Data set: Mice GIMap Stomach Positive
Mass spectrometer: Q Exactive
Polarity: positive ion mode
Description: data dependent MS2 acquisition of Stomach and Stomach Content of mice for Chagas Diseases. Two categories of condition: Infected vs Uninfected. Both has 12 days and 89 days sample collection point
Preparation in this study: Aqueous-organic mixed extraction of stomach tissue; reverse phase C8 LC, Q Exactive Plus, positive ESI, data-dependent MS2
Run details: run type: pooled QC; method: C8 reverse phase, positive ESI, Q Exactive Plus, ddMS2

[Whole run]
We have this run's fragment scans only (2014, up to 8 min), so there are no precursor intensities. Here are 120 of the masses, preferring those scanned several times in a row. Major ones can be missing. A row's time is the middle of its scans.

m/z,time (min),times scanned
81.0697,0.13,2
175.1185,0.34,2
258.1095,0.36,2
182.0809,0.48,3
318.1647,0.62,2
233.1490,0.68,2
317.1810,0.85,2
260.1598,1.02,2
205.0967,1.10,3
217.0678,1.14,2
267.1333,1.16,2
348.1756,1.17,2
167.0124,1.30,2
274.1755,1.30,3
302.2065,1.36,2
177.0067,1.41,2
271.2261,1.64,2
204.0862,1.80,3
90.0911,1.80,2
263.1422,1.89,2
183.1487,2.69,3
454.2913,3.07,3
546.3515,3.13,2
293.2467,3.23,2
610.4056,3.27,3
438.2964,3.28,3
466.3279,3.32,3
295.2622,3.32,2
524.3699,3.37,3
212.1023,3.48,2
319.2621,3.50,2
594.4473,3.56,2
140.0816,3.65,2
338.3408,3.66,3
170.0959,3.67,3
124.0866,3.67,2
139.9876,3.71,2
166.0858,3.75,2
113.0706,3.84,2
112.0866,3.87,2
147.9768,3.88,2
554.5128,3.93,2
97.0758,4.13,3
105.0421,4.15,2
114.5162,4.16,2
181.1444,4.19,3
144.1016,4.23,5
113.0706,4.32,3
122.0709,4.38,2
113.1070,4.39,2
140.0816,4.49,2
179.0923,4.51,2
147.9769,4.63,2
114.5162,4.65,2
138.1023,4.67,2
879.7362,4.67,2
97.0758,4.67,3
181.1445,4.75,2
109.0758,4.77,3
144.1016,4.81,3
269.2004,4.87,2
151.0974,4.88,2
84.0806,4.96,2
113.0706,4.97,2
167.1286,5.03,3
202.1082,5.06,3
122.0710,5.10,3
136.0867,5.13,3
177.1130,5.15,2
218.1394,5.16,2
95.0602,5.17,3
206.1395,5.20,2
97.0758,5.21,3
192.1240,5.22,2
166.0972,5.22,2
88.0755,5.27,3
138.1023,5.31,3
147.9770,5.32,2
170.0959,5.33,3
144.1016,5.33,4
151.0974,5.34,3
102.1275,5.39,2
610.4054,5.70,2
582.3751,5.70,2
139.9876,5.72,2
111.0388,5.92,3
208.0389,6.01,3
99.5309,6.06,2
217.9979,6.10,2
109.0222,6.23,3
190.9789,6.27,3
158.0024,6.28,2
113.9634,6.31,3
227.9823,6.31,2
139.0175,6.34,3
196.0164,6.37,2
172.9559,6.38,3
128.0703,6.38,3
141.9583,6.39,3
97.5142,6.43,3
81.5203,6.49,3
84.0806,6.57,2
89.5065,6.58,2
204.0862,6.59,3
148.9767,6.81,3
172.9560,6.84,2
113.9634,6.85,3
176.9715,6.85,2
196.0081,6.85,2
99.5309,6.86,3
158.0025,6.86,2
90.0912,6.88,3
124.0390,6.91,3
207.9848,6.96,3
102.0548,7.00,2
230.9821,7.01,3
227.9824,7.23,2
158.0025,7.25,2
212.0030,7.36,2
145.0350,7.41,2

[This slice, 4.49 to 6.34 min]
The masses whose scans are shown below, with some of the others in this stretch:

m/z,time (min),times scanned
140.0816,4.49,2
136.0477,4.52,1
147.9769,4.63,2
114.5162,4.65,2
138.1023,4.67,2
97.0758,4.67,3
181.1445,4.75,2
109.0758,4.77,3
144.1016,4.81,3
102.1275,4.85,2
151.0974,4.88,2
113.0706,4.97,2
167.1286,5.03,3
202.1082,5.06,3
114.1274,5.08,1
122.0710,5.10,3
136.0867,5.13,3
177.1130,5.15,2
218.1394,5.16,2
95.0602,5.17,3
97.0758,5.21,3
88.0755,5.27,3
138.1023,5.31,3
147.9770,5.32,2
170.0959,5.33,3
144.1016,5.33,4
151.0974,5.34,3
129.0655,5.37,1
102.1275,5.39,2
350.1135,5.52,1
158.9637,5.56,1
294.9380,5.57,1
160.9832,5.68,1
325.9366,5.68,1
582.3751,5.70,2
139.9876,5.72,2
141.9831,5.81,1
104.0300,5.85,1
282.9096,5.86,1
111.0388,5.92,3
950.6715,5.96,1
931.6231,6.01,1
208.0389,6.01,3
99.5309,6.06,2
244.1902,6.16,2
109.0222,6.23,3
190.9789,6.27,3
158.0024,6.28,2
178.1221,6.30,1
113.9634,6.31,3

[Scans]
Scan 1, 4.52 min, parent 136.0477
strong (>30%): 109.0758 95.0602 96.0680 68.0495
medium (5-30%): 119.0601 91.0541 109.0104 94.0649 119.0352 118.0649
Ion formula C4H7N3NaO+; adduct and structure open. Another ion of the same compound would help confirm this.

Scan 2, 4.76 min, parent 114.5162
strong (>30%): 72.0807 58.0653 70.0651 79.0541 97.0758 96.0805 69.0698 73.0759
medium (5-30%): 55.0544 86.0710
Formula: undetermined. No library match.

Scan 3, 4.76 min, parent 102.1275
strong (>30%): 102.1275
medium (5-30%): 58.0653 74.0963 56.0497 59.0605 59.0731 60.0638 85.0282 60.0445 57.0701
Tentatively Triethylamine, CCN(CC)CC (C6H15N, [M+H]+).

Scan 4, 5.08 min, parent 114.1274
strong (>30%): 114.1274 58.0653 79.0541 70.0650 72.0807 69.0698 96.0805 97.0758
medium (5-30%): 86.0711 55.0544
Ion C7H16N+, likely [M+H]+ of C7H15N; structure open.

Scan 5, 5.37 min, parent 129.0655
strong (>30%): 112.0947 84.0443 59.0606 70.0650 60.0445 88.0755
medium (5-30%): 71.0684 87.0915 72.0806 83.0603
Ion formula C5H9N2O2+; adduct and structure open. Estimated probability 0.99.
Assigned peaks:
59.0606: C2H7N2+ loss of C3H2O2
60.0445: C2H6NO+ loss of C3H3NO
70.0650: C4H8N+ loss of CHNO2
83.0603: C4H7N2+ loss of CH2O2
84.0443: C4H6NO+ loss of CH3NO

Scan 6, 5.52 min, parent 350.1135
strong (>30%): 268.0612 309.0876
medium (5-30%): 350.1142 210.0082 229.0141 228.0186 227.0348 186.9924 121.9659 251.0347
Ranked ion formulas (unconfirmed): C14H21N3NaO4S+ 0.09. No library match.

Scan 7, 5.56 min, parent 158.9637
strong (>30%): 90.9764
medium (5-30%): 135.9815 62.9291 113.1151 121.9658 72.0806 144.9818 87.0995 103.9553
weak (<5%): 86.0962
Reads as salt cluster ion. Estimated probability 0.80.

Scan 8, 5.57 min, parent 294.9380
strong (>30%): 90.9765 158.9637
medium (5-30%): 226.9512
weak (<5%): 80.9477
Reads as salt cluster ion. Estimated probability 0.80.

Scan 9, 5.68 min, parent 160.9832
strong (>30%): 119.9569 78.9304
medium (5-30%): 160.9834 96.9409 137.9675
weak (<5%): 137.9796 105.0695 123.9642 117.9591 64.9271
Reads as inorganic or metal-containing ion. Estimated probability 0.80.

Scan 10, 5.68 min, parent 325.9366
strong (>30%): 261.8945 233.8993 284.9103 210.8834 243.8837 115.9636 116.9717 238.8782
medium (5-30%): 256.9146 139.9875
Reads as inorganic or metal-containing ion. Estimated probability 0.80.

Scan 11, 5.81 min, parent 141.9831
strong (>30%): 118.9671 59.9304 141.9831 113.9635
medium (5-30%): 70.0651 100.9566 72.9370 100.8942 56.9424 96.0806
Reads as inorganic or metal-containing ion. This scan alone may not settle the call. Estimated probability 0.78.

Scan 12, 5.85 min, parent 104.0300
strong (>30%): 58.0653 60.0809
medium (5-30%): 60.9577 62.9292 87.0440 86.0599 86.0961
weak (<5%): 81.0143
Formula: undetermined. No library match.

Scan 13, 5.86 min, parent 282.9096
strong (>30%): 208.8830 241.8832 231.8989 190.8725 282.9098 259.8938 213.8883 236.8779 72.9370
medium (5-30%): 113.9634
Reads as inorganic or metal-containing ion. Estimated probability 0.80.

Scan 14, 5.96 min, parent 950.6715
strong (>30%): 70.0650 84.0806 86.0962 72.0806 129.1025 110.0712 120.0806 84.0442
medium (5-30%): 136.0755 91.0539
Low-mass fragments fit 136.0755 C8H10NO+, 129.1025 C6H13N2O+, 120.0806 C8H10N+, 110.0712 C5H8N3+, 91.0539 C7H7+, 86.0962 C5H12N+, 84.0806 C5H10N+, 84.0442 C4H6NO+, 72.0806 C4H10N+, 70.0650 C4H8N+. Formula: undetermined. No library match.

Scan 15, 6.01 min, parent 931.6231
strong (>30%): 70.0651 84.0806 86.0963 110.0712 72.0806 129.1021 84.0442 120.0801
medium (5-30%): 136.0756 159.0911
Low-mass fragments fit 159.0911 C10H11N2+, 136.0756 C8H10NO+, 129.1021 C6H13N2O+, 120.0801 C8H10N+, 110.0712 C5H8N3+, 86.0963 C5H12N+, 84.0806 C5H10N+, 84.0442 C4H6NO+, 72.0806 C4H10N+, 70.0651 C4H8N+. Formula: undetermined. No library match.

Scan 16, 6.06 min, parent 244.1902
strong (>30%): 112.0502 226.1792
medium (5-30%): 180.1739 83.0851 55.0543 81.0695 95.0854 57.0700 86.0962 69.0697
Ion C13H26NO3+, likely [M+H]+ of C13H25NO3; structure open. Some main peaks are unassigned, so the spectrum may be mixed.

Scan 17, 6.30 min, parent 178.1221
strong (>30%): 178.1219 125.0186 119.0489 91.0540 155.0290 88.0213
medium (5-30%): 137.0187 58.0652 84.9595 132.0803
Ion C11H16NO+, likely [M+H]+ of C11H15NO; structure open.

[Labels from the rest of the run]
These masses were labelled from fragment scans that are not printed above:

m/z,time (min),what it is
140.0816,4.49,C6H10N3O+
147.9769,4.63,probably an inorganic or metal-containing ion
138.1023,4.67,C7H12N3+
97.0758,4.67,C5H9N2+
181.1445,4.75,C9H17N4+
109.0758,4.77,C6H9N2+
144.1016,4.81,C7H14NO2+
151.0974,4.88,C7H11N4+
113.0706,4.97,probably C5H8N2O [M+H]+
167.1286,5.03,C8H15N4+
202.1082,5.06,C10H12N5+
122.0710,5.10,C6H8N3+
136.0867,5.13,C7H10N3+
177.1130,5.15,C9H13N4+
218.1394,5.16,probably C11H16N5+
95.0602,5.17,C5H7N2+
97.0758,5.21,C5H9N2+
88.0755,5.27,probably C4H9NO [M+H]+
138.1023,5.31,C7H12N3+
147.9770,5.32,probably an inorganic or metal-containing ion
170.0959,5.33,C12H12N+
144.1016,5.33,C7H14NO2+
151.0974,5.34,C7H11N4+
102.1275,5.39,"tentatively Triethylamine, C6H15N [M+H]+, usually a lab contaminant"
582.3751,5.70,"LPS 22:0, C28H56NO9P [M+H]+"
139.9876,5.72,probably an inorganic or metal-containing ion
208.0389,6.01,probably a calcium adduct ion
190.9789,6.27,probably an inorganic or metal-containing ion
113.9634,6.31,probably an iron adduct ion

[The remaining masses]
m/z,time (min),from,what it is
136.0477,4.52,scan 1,probably C4H7N3NaO+
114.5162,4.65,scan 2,unlabelled
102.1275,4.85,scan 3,"tentatively Triethylamine, C6H15N [M+H]+, usually a lab contaminant"
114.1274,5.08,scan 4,probably C7H15N [M+H]+
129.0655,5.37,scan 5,C5H9N2O2+
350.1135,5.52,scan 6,unlabelled
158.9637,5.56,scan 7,probably a salt cluster ion
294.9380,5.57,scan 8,probably a salt cluster ion
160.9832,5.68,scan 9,probably an inorganic or metal-containing ion
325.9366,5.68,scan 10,probably an inorganic or metal-containing ion
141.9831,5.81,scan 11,probably an inorganic or metal-containing ion
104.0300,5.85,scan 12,unlabelled
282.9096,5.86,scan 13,probably an inorganic or metal-containing ion
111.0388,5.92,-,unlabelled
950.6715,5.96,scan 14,unlabelled
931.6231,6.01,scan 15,unlabelled
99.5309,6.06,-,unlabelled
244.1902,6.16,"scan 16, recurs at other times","probably C13H25NO3 [M+H]+ (the spectrum may be mixed) (perhaps background, or a peak's tail)"
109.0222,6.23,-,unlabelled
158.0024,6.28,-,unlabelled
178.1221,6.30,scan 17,probably C11H15NO [M+H]+